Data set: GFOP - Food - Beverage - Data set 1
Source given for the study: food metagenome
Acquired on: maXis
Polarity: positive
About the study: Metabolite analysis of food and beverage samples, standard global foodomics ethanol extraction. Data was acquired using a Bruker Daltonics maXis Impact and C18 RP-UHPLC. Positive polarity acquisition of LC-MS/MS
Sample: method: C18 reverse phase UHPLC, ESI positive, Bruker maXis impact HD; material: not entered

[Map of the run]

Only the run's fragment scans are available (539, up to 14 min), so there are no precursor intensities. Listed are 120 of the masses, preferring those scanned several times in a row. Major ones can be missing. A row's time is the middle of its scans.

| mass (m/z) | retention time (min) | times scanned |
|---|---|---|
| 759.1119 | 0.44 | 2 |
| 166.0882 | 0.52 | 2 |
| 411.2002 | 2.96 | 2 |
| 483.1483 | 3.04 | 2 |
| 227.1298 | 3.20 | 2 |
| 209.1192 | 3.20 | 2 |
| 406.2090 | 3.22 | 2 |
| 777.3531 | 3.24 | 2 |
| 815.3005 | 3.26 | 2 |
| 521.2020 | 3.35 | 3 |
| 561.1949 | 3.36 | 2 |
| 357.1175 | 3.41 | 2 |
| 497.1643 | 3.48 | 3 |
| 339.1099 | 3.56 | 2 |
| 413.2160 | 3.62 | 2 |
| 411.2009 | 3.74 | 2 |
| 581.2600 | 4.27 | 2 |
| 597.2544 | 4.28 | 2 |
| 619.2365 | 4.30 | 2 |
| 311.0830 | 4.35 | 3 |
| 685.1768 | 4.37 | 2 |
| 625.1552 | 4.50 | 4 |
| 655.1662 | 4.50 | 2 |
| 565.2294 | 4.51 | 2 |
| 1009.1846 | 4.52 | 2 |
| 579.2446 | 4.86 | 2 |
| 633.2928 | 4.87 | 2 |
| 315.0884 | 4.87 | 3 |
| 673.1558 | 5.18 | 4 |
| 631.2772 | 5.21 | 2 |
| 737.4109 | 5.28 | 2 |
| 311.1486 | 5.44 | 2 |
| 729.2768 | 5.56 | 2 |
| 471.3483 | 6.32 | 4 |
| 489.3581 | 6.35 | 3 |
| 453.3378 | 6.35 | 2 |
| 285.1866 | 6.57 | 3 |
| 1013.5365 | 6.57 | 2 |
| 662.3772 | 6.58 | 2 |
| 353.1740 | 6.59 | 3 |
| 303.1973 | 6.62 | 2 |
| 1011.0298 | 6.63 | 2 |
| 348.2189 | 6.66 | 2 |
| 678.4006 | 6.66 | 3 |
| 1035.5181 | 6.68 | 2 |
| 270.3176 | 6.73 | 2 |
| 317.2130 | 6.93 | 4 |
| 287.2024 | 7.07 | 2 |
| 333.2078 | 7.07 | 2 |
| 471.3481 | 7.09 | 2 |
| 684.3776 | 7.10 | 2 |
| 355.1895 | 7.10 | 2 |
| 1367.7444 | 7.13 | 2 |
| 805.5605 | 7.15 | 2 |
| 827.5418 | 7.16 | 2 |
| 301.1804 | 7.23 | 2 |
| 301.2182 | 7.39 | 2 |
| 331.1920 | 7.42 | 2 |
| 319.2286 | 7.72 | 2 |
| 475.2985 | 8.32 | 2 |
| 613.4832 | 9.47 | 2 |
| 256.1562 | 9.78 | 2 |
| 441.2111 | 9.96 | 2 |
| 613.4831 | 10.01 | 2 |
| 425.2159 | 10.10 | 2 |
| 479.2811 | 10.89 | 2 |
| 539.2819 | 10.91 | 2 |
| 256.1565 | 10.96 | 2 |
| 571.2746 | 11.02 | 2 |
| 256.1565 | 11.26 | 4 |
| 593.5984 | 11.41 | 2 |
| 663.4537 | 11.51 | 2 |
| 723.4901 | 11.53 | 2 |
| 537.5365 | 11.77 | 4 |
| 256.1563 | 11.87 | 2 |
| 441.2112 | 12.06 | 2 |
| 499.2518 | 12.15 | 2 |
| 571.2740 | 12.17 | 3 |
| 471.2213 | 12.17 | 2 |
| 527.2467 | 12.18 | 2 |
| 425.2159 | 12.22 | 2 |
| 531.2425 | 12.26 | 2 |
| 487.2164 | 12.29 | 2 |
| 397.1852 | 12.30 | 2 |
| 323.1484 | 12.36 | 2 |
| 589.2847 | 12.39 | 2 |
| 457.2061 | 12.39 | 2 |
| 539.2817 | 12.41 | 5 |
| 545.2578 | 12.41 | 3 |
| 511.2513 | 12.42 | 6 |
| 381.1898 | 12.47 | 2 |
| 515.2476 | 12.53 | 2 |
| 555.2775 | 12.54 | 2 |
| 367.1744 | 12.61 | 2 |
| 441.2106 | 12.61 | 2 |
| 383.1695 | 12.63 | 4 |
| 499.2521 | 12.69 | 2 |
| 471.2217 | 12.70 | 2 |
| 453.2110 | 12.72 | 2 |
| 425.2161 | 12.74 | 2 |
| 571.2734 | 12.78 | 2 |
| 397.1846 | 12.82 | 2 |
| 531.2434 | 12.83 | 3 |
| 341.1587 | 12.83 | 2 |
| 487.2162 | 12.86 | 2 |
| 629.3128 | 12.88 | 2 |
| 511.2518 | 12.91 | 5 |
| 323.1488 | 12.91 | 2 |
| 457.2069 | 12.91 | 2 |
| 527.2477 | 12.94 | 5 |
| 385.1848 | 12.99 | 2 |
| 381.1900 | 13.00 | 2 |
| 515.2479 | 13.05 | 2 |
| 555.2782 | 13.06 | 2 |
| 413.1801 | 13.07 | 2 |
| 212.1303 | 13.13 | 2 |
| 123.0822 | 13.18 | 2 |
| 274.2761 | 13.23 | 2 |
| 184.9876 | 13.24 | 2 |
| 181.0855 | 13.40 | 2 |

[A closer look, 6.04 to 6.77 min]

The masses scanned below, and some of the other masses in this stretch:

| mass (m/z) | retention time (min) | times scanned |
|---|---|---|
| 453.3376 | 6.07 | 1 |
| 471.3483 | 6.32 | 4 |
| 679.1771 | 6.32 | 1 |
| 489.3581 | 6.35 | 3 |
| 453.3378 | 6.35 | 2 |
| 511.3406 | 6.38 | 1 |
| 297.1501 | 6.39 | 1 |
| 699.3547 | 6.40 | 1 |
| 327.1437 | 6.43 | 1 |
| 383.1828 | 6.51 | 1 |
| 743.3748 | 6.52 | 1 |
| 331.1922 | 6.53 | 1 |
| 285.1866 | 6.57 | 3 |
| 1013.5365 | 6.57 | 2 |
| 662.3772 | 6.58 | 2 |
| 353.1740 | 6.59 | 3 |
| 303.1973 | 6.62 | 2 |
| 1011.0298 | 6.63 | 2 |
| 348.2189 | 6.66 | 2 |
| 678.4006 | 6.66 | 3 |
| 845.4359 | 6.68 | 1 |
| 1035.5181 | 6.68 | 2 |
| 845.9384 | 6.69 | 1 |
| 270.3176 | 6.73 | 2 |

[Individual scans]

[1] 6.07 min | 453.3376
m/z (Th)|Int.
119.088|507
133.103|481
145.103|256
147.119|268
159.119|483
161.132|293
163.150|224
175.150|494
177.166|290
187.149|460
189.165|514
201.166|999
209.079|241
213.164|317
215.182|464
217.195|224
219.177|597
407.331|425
Composition C30H45O3+; not identified further. Confidence 1.00. Class: Prenol lipids.
Peak assignments:
- m/z 407.331 C29H43O+ loss of CH2O2
- m/z 219.177 C15H23O+
- m/z 217.195 C16H25+
- m/z 215.182 C16H23+
- m/z 213.164 C16H21+
- m/z 201.166 C15H21+
- m/z 189.165 C14H21+
- m/z 187.149 C14H19+
- m/z 177.166 C13H21+
- m/z 175.150 C13H19+
- m/z 163.150 C12H19+
- m/z 159.119 C12H15+
- m/z 147.119 C11H15+
- m/z 145.103 C11H13+
- m/z 133.103 C10H13+
- m/z 119.088 C9H11+

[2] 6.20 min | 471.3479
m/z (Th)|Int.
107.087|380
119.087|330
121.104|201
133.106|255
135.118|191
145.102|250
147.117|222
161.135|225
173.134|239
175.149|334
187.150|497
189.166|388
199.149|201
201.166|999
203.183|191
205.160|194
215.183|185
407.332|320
Likely formula C30H46O4 ([M+H]+, ion C30H47O4+). Confidence 0.78. Class: Prenol lipids.
Possible structures (probability):
- 6% CC1(C)CCC2(C(=O)O)CCC3(C)C(=CCC4C5(C)CCC(=O)C(C)(CO)C5CCC43C)C2C1 as [M+H]+
- 6% C=C(C)C1CCC2(C(=O)O)CCC3(C)C(CCC4C5(C)CCC(=O)C(C)(C)C5C(O)CC43C)C12 as [M+H]+
- 3% Asiatic Acid, CC1CCC2(C(=O)O)CCC3(C)C(=CCC4C5(C)CC(O)C(O)C(C)(CO)C5CCC43C)C2C1C as [M+H-H2O]+
- 85% not listed
Peak assignments:
- m/z 407.332 C29H43O+ loss of CH2O2 + H2O
- m/z 215.183 C16H23+
- m/z 205.160 C14H21O+
- m/z 203.183 C15H23+
- m/z 201.166 C15H21+
- m/z 199.149 C15H19+
- m/z 189.166 C14H21+
- m/z 187.150 C14H19+
- m/z 175.149 C13H19+
- m/z 173.134 C13H17+
- m/z 161.135 C12H17+
- m/z 147.117 C11H15+
- m/z 145.102 C11H13+
- m/z 135.118 C10H15+
- m/z 121.104 C9H13+
- m/z 119.087 C9H11+
- m/z 107.087 C8H11+

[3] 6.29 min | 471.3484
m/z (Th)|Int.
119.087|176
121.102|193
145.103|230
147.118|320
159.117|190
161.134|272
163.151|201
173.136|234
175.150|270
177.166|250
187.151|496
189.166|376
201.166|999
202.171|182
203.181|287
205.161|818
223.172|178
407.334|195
Composition C30H47O4+; not identified further. Confidence 1.00. Class: Prenol lipids.
Peak assignments:
- m/z 407.334 C29H43O+ loss of CH2O2 + H2O
- m/z 223.172 C14H23O2+
- m/z 205.161 C14H21O+
- m/z 203.181 C15H23+
- m/z 201.166 C15H21+
- m/z 189.166 C14H21+
- m/z 187.151 C14H19+
- m/z 177.166 C13H21+
- m/z 175.150 C13H19+
- m/z 173.136 C13H17+
- m/z 163.151 C12H19+
- m/z 161.134 C12H17+
- m/z 159.117 C12H15+
- m/z 147.118 C11H15+
- m/z 145.103 C11H13+
- m/z 121.102 C9H13+
- m/z 119.087 C9H11+

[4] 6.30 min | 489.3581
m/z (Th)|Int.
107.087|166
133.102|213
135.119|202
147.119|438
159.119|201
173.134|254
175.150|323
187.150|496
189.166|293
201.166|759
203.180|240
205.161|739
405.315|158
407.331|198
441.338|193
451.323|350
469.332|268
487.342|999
Composition C30H49O5+; not identified further. Confidence 0.99. Class: Prenol lipids.
Possible structures for C30H48O5 [M+H]+ (probability):
- 28% euscaphic acid, CC1CCC2(C(=O)O)CCC3(C)C(=CCC4C5(C)CC(O)C(O)C(C)(C)C5CCC43C)C2C1(C)O
- 72% not listed
Peak assignments:
- m/z 441.338 C29H45O3+ loss of CH4O2
- m/z 407.331 C29H43O+
- m/z 405.315 C29H41O+
- m/z 205.161 C14H21O+
- m/z 203.180 C15H23+
- m/z 201.166 C15H21+
- m/z 189.166 C14H21+
- m/z 187.150 C14H19+
- m/z 175.150 C13H19+
- m/z 173.134 C13H17+
- m/z 159.119 C12H15+
- m/z 147.119 C11H15+
- m/z 135.119 C10H15+
- m/z 133.102 C10H13+
- m/z 107.087 C8H11+

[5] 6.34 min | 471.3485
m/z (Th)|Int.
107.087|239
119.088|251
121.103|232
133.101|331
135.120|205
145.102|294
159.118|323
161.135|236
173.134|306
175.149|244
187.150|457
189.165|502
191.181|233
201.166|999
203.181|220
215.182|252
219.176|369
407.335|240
Likely formula C30H46O4 ([M+H]+, ion C30H47O4+). Confidence 0.80. Class: Prenol lipids.
Possible structures (probability):
- 6% CC1(C)CCC2(C(=O)O)CCC3(C)C(=CCC4C5(C)CCC(=O)C(C)(CO)C5CCC43C)C2C1 as [M+H]+
- 6% C=C(C)C1CCC2(C(=O)O)CCC3(C)C(CCC4C5(C)CCC(=O)C(C)(C)C5C(O)CC43C)C12 as [M+H]+
- 3% Asiatic Acid, CC1CCC2(C(=O)O)CCC3(C)C(=CCC4C5(C)CC(O)C(O)C(C)(CO)C5CCC43C)C2C1C as [M+H-H2O]+
- 85% not listed
Peak assignments:
- m/z 407.335 C29H43O+ loss of CH2O2 + H2O
- m/z 219.176 C15H23O+
- m/z 215.182 C16H23+
- m/z 203.181 C15H23+
- m/z 201.166 C15H21+
- m/z 191.181 C14H23+
- m/z 189.165 C14H21+
- m/z 187.150 C14H19+
- m/z 175.149 C13H19+
- m/z 173.134 C13H17+
- m/z 161.135 C12H17+
- m/z 159.118 C12H15+
- m/z 145.102 C11H13+
- m/z 133.101 C10H13+
- m/z 121.103 C9H13+
- m/z 119.088 C9H11+
- m/z 107.087 C8H11+

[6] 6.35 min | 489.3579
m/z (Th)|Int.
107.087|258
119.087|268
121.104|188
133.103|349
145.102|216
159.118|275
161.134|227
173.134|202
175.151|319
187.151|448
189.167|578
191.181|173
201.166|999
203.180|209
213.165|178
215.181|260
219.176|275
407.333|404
[M+H]+ of C30H48O5; probably euscaphic acid, CC1CCC2(C(=O)O)CCC3(C)C(=CCC4C5(C)CC(O)C(O)C(C)(C)C5CCC43C)C2C1(C)O or a near isomer. Confidence 0.90. Class: Prenol lipids.
Possible structures for C30H48O5 [M+H]+ (probability):
- 31% euscaphic acid, CC1CCC2(C(=O)O)CCC3(C)C(=CCC4C5(C)CC(O)C(O)C(C)(C)C5CCC43C)C2C1(C)O
- 7% arjunic acid, CC1(C)CCC2(C(=O)O)CCC3(C)C(=CCC4C5(C)CC(O)C(O)C(C)(C)C5CCC43C)C2C1O
- 4% CC(C(=O)O)C1(O)CCC2C3=CCC4C5(C)CC(O)C(O)C(C)(C)C5CCC4(C)C3(C)CCC21C
- 4% CC1(C)CCC2(C(=O)O)CCC3(C)C(=CCC4C5(C)CC(O)C(O)C(C)(C)C5CCC43C)C2(O)C1
- 54% not listed
Peak assignments:
- m/z 407.333 C29H43O+
- m/z 219.176 C15H23O+
- m/z 215.181 C16H23+
- m/z 213.165 C16H21+
- m/z 203.180 C15H23+
- m/z 201.166 C15H21+
- m/z 191.181 C14H23+
- m/z 189.167 C14H21+
- m/z 187.151 C14H19+
- m/z 175.151 C13H19+
- m/z 173.134 C13H17+
- m/z 161.134 C12H17+
- m/z 159.118 C12H15+
- m/z 145.102 C11H13+
- m/z 133.103 C10H13+
- m/z 121.104 C9H13+
- m/z 119.087 C9H11+
- m/z 107.087 C8H11+

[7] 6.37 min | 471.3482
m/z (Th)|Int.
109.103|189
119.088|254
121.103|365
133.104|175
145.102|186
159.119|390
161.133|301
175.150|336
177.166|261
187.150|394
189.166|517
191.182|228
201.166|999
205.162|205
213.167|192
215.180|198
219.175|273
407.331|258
Appears at about the same time as scan 6, and together they fit one molecule, C30H48O5, as [M+H]+ there and [M+H-H2O]+ here. So this ion is probably C30H47O4+.
Possible structures (probability):
- 6% CC1(C)CCC2(C(=O)O)CCC3(C)C(=CCC4C5(C)CCC(=O)C(C)(CO)C5CCC43C)C2C1 as [M+H]+
- 6% C=C(C)C1CCC2(C(=O)O)CCC3(C)C(CCC4C5(C)CCC(=O)C(C)(C)C5C(O)CC43C)C12 as [M+H]+
- 3% Asiatic Acid, CC1CCC2(C(=O)O)CCC3(C)C(=CCC4C5(C)CC(O)C(O)C(C)(CO)C5CCC43C)C2C1C as [M+H-H2O]+
- 85% not listed
Peak assignments:
- m/z 407.331 C29H43O+ loss of CH2O2 + H2O
- m/z 219.175 C15H23O+
- m/z 215.180 C16H23+
- m/z 213.167 C16H21+
- m/z 205.162 C14H21O+
- m/z 201.166 C15H21+
- m/z 191.182 C14H23+
- m/z 189.166 C14H21+
- m/z 187.150 C14H19+
- m/z 177.166 C13H21+
- m/z 175.150 C13H19+
- m/z 161.133 C12H17+
- m/z 159.119 C12H15+
- m/z 145.102 C11H13+
- m/z 133.104 C10H13+
- m/z 121.103 C9H13+
- m/z 119.088 C9H11+
- m/z 109.103 C8H13+

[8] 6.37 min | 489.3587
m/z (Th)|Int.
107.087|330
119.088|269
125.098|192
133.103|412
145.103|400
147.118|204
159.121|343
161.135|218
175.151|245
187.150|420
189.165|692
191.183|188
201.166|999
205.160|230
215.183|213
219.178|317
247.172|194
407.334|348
[M+H]+ of C30H48O5; probably euscaphic acid, CC1CCC2(C(=O)O)CCC3(C)C(=CCC4C5(C)CC(O)C(O)C(C)(C)C5CCC43C)C2C1(C)O or a near isomer. Confidence 0.90. Class: Prenol lipids.
Possible structures for C30H48O5 [M+H]+ (probability):
- 31% euscaphic acid, CC1CCC2(C(=O)O)CCC3(C)C(=CCC4C5(C)CC(O)C(O)C(C)(C)C5CCC43C)C2C1(C)O
- 7% arjunic acid, CC1(C)CCC2(C(=O)O)CCC3(C)C(=CCC4C5(C)CC(O)C(O)C(C)(C)C5CCC43C)C2C1O
- 4% CC(C(=O)O)C1(O)CCC2C3=CCC4C5(C)CC(O)C(O)C(C)(C)C5CCC4(C)C3(C)CCC21C
- 4% CC1(C)CCC2(C(=O)O)CCC3(C)C(=CCC4C5(C)CC(O)C(O)C(C)(C)C5CCC43C)C2(O)C1
- 54% not listed
Peak assignments:
- m/z 407.334 C29H43O+
- m/z 247.172 C16H23O2+
- m/z 219.178 C15H23O+
- m/z 215.183 C16H23+
- m/z 205.160 C14H21O+
- m/z 201.166 C15H21+
- m/z 191.183 C14H23+
- m/z 189.165 C14H21+
- m/z 187.150 C14H19+
- m/z 175.151 C13H19+
- m/z 161.135 C12H17+
- m/z 147.118 C11H15+
- m/z 145.103 C11H13+
- m/z 133.103 C10H13+
- m/z 125.098 C8H13O+
- m/z 119.088 C9H11+
- m/z 107.087 C8H11+

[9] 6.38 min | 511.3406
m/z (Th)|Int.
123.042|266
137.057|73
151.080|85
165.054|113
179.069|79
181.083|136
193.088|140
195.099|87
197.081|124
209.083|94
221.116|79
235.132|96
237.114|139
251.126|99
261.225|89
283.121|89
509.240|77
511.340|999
Elutes with scan 6, and the two masses fit one molecule, C30H48O5, as [M+H]+ there and [M+Na]+ here. The ion is then C30H48NaO5+.
Peak assignments:
- m/z 511.340 C30H48NaO5+ precursor
- m/z 261.225 C18H29O+
- m/z 251.126 C12H20NaO4+
- m/z 235.132 C12H20NaO3+
- m/z 221.116 C11H18NaO3+
- m/z 195.099 C9H16NaO3+
- m/z 179.069 C8H12NaO3+
- m/z 165.054 C7H10NaO3+

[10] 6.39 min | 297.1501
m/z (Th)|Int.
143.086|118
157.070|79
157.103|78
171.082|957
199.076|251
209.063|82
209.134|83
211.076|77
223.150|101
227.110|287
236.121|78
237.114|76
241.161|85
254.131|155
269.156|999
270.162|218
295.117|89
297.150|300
Likely formula C19H20O3 ([M+H]+, ion C19H21O3+). Confidence 0.82.
Possible structures for C19H20O3 [M+H]+ (probability):
- 26% CC1=COC2c3ccc4c(c3C(=O)C(=O)C12)CCCC4(C)C
- 4% CC1(C)CCCc2c1ccc1c3c(c(=O)oc(=O)c21)CCC3 (in silico)
- 70% not listed
Peak assignments:
- m/z 297.150 C19H21O3+ precursor
- m/z 269.156 C18H21O2+ loss of CO
- m/z 241.161 C17H21O+ loss of C2O2
- m/z 227.110 C15H15O2+ loss of C4H6O
- m/z 223.150 C17H19+ loss of C2H2O3
- m/z 211.076 C14H11O2+ loss of C5H10O
- m/z 209.134 C16H17+ loss of C3H4O3
- m/z 209.063 C14H9O2+ loss of C5H12O
- m/z 199.076 C13H11O2+ loss of C6H10O
- m/z 171.082 C12H11O+
- m/z 157.103 C12H13+
- m/z 143.086 C11H11+

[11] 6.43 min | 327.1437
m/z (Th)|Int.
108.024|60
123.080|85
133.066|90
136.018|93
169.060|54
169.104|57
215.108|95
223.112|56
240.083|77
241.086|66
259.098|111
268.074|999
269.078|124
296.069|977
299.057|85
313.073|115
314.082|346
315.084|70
Tentative composition C16H23O7+. The call may need more than this one scan. Much of the strong signal is not assigned to this ion.

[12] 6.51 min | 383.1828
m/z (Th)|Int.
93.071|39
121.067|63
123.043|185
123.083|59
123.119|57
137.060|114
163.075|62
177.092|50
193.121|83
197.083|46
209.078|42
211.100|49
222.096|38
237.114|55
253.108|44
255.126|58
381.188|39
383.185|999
Tentative composition C21H28NaO5+. A better scan would help confirm this. Confidence 0.68.
Possible structures for C21H28O5 [M+Na]+ (probability):
- 28% 7'-O-Ethylmarmi, CCOC(C)(C)C(O)CCC(C)=CCOc1ccc2ccc(=O)oc2c1
- 72% not listed
Peak assignments:
- m/z 383.185 C21H28NaO5+ precursor
- m/z 211.100 C11H15O4+
- m/z 193.121 C10H18NaO2+
- m/z 163.075 C8H12NaO2+
- m/z 123.119 C9H15+
- m/z 123.083 C8H11O+
- m/z 121.067 C8H9O+
- m/z 93.071 C7H9+

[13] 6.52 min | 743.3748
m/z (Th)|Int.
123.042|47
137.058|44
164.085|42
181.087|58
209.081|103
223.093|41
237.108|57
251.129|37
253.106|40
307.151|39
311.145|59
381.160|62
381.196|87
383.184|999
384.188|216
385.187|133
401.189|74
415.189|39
Tentative composition C42H56NaO10+. Confidence 0.76.
Peak assignments:
- m/z 381.160 C19H25O8+

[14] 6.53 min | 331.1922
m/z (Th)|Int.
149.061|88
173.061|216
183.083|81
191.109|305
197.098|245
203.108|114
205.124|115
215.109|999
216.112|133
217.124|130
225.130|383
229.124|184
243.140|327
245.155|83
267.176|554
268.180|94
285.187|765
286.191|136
Tentatively Carnosol, CC(C)c1cc2c(c(O)c1O)C13CCCC(C)(C)C1CC2OC3=O (C20H26O4, [M+H]+). Confidence 0.64. Class: Prenol lipids.
Possible structures for C20H26O4 [M+H]+ (probability):
- 64% Carnosol, CC(C)c1cc2c(c(O)c1O)C13CCCC(C)(C)C1CC2OC3=O
- 5% CC(C)c1cc2c(c(O)c1O)C1C3CCC(C)(C)C1CC2OC3=O
- 4% CC(C)c1cc(O)c2c(c1O)C1CC3C(C)(C)CCCC23C(=O)O1
- 3% CC(C)C1=CC(=O)C2=C(CCC3C(C)(C)CCCC23C(=O)O)C1=O
- 24% not listed
Peak assignments:
- m/z 285.187 C19H25O2+ loss of CH2O2
- m/z 267.176 C19H23O+ loss of CH2O2 + H2O
- m/z 245.155 C16H21O2+ loss of C4H6O2
- m/z 243.140 C16H19O2+ loss of C4H8O2
- m/z 229.124 C15H17O2+
- m/z 225.130 C16H17O+
- m/z 217.124 C14H17O2+
- m/z 215.109 C14H15O2+
- m/z 205.124 C13H17O2+
- m/z 203.108 C13H15O2+
- m/z 197.098 C14H13O+
- m/z 191.109 C12H15O2+
- m/z 183.083 C13H11O+
- m/z 173.061 C11H9O2+
- m/z 149.061 C9H9O2+

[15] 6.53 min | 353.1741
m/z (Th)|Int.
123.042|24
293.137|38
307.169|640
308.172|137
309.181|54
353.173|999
Comes out with scan 14, and the two masses fit one molecule, C20H26O4, as [M+H]+ there and [M+Na]+ here. That would make the ion C20H26NaO4+.
Peak assignments:
- m/z 353.173 C20H26NaO4+ precursor
- m/z 307.169 C19H24NaO2+ loss of CH2O2

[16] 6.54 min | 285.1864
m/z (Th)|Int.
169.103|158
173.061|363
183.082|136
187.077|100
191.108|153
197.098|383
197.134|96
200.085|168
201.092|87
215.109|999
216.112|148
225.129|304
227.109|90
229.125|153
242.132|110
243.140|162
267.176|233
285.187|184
Composition C19H25O2+; not identified further. Confidence 1.00.
Peak assignments:
- m/z 285.187 C19H25O2+ precursor
- m/z 267.176 C19H23O+ loss of H2O
- m/z 243.140 C16H19O2+ loss of C3H6
- m/z 229.125 C15H17O2+ loss of C4H8
- m/z 227.109 C15H15O2+ loss of C4H10
- m/z 225.129 C16H17O+ loss of C3H8O
- m/z 215.109 C14H15O2+ loss of C5H10
- m/z 201.092 C13H13O2+ loss of C6H12
- m/z 197.134 C15H17+ loss of C4H8O2
- m/z 197.098 C14H13O+ loss of C5H12O
- m/z 191.108 C12H15O2+ loss of C7H10
- m/z 187.077 C12H11O2+ loss of C7H14
- m/z 183.082 C13H11O+
- m/z 173.061 C11H9O2+
- m/z 169.103 C13H13+

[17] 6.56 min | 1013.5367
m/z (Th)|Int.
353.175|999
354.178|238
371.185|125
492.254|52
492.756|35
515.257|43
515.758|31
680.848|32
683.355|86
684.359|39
A weak lead: LPG 18:3, C24H43O9P, [2M+H]+. This ion alone may not settle the call. Confidence 0.60.

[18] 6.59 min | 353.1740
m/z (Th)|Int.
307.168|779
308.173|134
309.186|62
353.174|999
Appears at about the same time as scan 14, and together they fit one molecule, C20H26O4, as [M+H]+ there and [M+Na]+ here. So this ion is probably C20H26NaO4+.
Peak assignments:
- m/z 353.174 C20H26NaO4+ precursor
- m/z 309.186 C19H26NaO2+ loss of CO2
- m/z 307.168 C19H24NaO2+ loss of CH2O2

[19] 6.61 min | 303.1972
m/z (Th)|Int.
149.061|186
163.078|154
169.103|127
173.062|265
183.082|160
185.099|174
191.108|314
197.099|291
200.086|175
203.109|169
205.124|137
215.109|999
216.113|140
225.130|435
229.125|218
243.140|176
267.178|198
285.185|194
Likely formula C19H26O3 ([M+H]+, ion C19H27O3+). Confidence 0.96. Class: Prenol lipids.
Possible structures for C19H26O3 [M+H]+ (probability):
- 5% CC(C)c1cc2c(c(O)c1O)C1(C)CCCC(C)C1CC2=O
- 5% CC(C)c1cc2c(c(O)c1O)C1CCCC(C)(C)C1C(=O)C2
- 4% CC(C)c1cc2c(c(O)c1O)C13CCCC(C)(C)C1C3C2O
- 86% not listed
Peak assignments:
- m/z 285.185 C19H25O2+ loss of H2O
- m/z 267.178 C19H23O+ loss of 2 H2O
- m/z 243.140 C16H19O2+ loss of C3H8O
- m/z 229.125 C15H17O2+ loss of C4H10O
- m/z 225.130 C16H17O+
- m/z 215.109 C14H15O2+ loss of C5H12O
- m/z 205.124 C13H17O2+ loss of C6H10O
- m/z 203.109 C13H15O2+
- m/z 191.108 C12H15O2+
- m/z 185.099 C13H13O+
- m/z 173.062 C11H9O2+
- m/z 169.103 C13H13+
- m/z 163.078 C10H11O2+
- m/z 149.061 C9H9O2+

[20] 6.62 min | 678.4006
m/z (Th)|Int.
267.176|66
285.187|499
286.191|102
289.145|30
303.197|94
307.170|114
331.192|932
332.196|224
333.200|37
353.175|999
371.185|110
Tentative composition C40H56NO8+. This ion alone may not settle the call. Confidence 0.73.
Peak assignments:
- m/z 353.175 C22H25O4+
- m/z 331.192 C20H27O4+
- m/z 307.170 C21H23O2+
- m/z 303.197 C19H27O3+
- m/z 285.187 C19H25O2+
- m/z 267.176 C19H23O+

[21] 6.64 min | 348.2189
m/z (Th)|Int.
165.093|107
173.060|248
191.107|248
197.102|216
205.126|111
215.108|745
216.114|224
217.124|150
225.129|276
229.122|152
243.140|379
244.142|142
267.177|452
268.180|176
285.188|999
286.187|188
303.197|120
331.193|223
[M+NH4]+ of C20H26O4; probably Carnosol, CC(C)c1cc2c(c(O)c1O)C13CCCC(C)(C)C1CC2OC3=O or a near isomer. Confidence 0.78.
Possible structures for C20H26O4 [M+NH4]+ (probability):
- 48% Carnosol, CC(C)c1cc2c(c(O)c1O)C13CCCC(C)(C)C1CC2OC3=O
- 12% CC(C)c1cc(O)c2c(c1O)C1CC3C(C)(C)CCCC23C(=O)O1
- 5% CC(C)c1c(O)cc2c(c1O)C1CC3C(C)(C)CCCC23C(=O)O1
- 35% not listed
Peak assignments:
- m/z 331.193 C20H27O4+ loss of NH3
- m/z 303.197 C19H27O3+ loss of CH3NO
- m/z 285.188 C19H25O2+ loss of CH5NO2
- m/z 267.177 C19H23O+
- m/z 243.140 C16H19O2+
- m/z 229.122 C15H17O2+
- m/z 217.124 C14H17O2+
- m/z 215.108 C14H15O2+
- m/z 205.126 C13H17O2+
- m/z 191.107 C12H15O2+
- m/z 173.060 C11H9O2+
- m/z 165.093 C10H13O2+

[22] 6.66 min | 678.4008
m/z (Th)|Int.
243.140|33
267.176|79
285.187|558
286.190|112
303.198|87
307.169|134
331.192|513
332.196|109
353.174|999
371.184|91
Appears at about the same time as scan 21, and the two masses fit one molecule, C20H26O4, as [M+NH4]+ there and [2M+NH4]+ here. The ion is then C40H56NO8+.
Peak assignments:
- m/z 371.184 C29H23+
- m/z 353.174 C22H25O4+
- m/z 331.192 C20H27O4+
- m/z 307.169 C21H23O2+
- m/z 303.198 C19H27O3+
- m/z 285.187 C19H25O2+
- m/z 267.176 C19H23O+

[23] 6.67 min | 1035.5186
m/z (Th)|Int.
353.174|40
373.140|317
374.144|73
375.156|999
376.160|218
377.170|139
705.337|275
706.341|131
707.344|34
A weak lead: LPG 18:3, C24H43O9P, [2M+Na]+. This ion alone may not settle the call. Confidence 0.53.

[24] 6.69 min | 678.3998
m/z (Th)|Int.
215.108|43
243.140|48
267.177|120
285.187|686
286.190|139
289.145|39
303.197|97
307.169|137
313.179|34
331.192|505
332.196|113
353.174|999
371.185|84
Elutes with scan 21, and the two masses fit one molecule, C20H26O4, as [M+NH4]+ there and [2M+NH4]+ here. The ion is then C40H56NO8+.
Peak assignments:
- m/z 353.174 C22H25O4+
- m/z 331.192 C20H27O4+
- m/z 307.169 C21H23O2+
- m/z 303.197 C19H27O3+
- m/z 285.187 C19H25O2+
- m/z 267.177 C19H23O+
- m/z 243.140 C16H19O2+
- m/z 215.108 C14H15O2+

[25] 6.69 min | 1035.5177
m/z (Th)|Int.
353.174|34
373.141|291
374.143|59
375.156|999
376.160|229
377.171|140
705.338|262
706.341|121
A weak lead: LPG 18:3, C24H43O9P, [2M+Na]+. This ion alone may not settle the call. Confidence 0.54.

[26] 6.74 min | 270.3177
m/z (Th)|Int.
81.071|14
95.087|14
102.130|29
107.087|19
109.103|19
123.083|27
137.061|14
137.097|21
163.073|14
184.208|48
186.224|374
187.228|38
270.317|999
Tentatively Dimethyldioctylammonium, CCCCCCCC[N+](C)(C)CCCCCCCC (C18H40N, [M]+). Confidence 0.54. Class: Organonitrogen compounds. A better scan would help confirm this.
Possible structures for C18H40N [M]+ (probability):
- 54% Dimethyldioctylammonium, CCCCCCCC[N+](C)(C)CCCCCCCC
- 46% not listed
Peak assignments:
- m/z 270.317 C18H40N+ precursor
- m/z 186.224 C12H28N+ loss of C6H12
- m/z 184.208 C12H26N+ loss of C6H14
- m/z 102.130 C6H16N+

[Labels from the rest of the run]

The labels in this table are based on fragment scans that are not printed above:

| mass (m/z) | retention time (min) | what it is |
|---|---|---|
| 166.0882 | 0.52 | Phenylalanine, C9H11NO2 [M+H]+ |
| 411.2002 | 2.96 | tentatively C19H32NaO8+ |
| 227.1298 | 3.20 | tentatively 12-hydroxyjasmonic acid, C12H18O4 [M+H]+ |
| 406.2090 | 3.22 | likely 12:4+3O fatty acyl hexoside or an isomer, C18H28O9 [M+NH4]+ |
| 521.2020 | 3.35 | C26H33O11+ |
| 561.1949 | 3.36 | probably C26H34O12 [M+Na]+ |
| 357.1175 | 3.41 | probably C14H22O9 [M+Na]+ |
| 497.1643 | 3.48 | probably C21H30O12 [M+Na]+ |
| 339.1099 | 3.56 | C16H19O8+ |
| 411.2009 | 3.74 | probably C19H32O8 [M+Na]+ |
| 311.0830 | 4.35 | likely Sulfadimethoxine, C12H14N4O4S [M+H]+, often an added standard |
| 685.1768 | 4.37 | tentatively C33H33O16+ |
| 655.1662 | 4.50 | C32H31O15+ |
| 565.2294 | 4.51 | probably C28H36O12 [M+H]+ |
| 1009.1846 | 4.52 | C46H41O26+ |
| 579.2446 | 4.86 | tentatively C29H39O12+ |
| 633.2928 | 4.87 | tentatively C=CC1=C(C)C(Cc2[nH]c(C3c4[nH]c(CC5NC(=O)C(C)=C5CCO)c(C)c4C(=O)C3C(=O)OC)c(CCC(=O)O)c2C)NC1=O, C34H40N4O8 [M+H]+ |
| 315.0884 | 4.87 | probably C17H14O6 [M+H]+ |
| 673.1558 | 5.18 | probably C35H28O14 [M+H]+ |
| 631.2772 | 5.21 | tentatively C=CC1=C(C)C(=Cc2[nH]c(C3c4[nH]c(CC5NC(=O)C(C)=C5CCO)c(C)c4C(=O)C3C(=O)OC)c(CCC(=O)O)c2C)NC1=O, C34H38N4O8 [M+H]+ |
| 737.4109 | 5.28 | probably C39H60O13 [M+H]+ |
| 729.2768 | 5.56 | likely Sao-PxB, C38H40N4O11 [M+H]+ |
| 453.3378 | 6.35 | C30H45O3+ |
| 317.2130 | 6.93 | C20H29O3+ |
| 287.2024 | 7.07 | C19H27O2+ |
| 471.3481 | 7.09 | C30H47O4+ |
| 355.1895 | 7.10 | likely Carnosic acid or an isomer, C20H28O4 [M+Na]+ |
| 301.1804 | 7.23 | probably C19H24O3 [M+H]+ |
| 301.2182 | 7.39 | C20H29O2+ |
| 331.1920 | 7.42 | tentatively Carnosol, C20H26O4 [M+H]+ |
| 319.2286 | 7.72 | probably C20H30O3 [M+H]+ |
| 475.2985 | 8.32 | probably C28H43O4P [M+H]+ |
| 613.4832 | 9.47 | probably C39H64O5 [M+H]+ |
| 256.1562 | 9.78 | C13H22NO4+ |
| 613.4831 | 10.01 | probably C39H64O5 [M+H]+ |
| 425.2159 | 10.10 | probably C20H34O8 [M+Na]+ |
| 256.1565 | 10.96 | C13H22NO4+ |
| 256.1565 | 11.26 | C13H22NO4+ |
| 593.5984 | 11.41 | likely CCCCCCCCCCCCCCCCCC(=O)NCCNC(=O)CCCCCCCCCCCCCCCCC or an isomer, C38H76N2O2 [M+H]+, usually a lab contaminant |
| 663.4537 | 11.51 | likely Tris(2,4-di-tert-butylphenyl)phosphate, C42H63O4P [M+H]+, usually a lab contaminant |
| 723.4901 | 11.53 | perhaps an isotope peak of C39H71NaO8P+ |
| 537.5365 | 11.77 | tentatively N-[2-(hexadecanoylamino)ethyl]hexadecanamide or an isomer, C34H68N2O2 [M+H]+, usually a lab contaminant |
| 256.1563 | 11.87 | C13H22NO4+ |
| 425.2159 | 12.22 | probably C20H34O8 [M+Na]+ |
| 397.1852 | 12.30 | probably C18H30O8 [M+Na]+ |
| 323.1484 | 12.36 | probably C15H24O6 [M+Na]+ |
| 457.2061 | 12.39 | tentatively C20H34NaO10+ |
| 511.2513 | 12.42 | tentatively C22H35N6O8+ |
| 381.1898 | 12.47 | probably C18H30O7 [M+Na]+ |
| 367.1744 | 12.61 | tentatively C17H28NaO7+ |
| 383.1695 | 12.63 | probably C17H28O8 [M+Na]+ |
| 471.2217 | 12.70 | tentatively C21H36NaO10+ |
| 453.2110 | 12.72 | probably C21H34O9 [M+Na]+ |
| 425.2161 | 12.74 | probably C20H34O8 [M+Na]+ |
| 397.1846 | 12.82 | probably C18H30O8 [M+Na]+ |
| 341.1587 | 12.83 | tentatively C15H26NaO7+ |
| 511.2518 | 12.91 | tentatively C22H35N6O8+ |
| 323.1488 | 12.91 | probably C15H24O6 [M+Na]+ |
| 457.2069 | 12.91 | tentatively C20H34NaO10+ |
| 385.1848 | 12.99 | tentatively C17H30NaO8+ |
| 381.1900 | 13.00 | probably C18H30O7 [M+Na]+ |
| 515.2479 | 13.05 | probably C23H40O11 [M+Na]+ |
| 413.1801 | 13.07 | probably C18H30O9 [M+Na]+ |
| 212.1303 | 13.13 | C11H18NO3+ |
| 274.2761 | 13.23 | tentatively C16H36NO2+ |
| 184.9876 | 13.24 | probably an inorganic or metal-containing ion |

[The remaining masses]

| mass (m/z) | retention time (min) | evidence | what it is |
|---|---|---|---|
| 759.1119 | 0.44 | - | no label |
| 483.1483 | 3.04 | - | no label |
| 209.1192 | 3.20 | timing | probably [M+H-H2O]+ of the molecule that gives 227.1298 (tentatively 12-hydroxyjasmonic acid) |
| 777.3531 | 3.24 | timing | probably [2M+H]+ of the molecule that gives 406.2090 (likely 12:4+3O fatty acyl hexoside or an isomer) |
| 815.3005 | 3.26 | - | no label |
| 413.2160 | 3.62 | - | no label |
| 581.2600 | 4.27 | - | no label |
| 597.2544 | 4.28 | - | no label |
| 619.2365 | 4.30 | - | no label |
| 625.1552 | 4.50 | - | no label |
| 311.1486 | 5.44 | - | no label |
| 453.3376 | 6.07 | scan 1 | C30H45O3+ |
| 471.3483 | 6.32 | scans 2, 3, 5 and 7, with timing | probably [M+H-H2O]+ of the molecule that gives 489.3581 (likely euscaphic acid or an isomer) |
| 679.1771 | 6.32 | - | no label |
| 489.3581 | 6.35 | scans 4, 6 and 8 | likely euscaphic acid or an isomer, C30H48O5 [M+H]+ |
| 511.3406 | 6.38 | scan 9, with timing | probably [M+Na]+ of the molecule that gives 489.3581 (likely euscaphic acid or an isomer) |
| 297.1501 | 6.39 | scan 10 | probably C19H20O3 [M+H]+ |
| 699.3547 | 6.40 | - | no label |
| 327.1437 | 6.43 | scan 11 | tentatively C16H23O7+ (the spectrum may be mixed) |
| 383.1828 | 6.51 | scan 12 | tentatively C21H28NaO5+ |
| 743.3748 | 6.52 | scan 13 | tentatively C42H56NaO10+ |
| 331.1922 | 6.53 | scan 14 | tentatively Carnosol, C20H26O4 [M+H]+ |
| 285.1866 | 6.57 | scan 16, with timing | probably [M+H-H2O]+ of the molecule that gives 303.1973 (C19H26O3) |
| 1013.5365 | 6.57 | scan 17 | tentatively LPG 18:3, C24H43O9P [2M+H]+ |
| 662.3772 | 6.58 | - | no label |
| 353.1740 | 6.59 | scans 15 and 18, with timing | probably [M+Na]+ of the molecule that gives 348.2189 (likely Carnosol or an isomer) |
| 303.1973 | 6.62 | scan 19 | probably C19H26O3 [M+H]+ |
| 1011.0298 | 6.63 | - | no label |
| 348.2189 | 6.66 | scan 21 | likely Carnosol or an isomer, C20H26O4 [M+NH4]+ |
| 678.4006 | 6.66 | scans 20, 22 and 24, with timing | probably [2M+NH4]+ of the molecule that gives 348.2189 (likely Carnosol or an isomer) |
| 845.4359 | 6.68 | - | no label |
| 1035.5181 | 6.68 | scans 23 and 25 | tentatively LPG 18:3, C24H43O9P [2M+Na]+ |
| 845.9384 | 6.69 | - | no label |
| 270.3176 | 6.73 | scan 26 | tentatively Dimethyldioctylammonium, C18H40N [M]+, usually a lab contaminant |
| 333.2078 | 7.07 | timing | probably [M+H]+ of the molecule that gives 355.1895 (likely Carnosic acid or an isomer) |
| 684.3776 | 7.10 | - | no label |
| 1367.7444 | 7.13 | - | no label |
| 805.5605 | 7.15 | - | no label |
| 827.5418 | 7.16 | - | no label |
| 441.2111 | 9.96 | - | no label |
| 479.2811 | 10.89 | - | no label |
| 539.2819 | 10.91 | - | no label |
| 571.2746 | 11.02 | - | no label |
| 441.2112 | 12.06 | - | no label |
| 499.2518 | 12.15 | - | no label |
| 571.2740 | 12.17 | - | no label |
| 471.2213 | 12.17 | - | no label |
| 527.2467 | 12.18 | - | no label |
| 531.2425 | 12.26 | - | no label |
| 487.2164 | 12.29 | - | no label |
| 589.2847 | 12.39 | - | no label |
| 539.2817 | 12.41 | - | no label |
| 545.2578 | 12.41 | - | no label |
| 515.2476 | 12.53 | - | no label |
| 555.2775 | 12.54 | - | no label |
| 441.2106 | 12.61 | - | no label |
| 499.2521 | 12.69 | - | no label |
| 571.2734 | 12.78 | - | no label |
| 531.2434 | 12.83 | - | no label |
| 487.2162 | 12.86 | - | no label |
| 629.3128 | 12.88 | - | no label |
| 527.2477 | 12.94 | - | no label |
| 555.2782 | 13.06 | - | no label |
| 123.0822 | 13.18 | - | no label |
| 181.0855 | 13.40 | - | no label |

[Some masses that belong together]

- At 3.20 min, 2 masses probably come from one molecule, tentatively 12-hydroxyjasmonic acid (C12H18O4): 227.1298 [M+H]+ and 209.1192 [M+H-H2O]+.
- At 3.22 min, 2 masses probably come from one molecule, likely 12:4+3O fatty acyl hexoside or an isomer (C18H28O9): 406.2090 [M+NH4]+ and 777.3531 [2M+H]+.
- At 6.35 min, 3 masses probably come from one molecule, likely euscaphic acid or an isomer (C30H48O5): 489.3581 [M+H]+, 511.3406 [M+Na]+ and 471.3483 [M+H-H2O]+.
- At 6.62 min, 2 masses probably come from one molecule, C19H26O3: 303.1973 [M+H]+ and 285.1866 [M+H-H2O]+.
- At 6.66 min, 3 masses probably come from one molecule, likely Carnosol or an isomer (C20H26O4): 348.2189 [M+NH4]+, 353.1740 [M+Na]+ and 678.4006 [2M+NH4]+.
- At 7.10 min, 2 masses probably come from one molecule, likely Carnosic acid or an isomer (C20H28O4): 355.1895 [M+Na]+ and 333.2078 [M+H]+.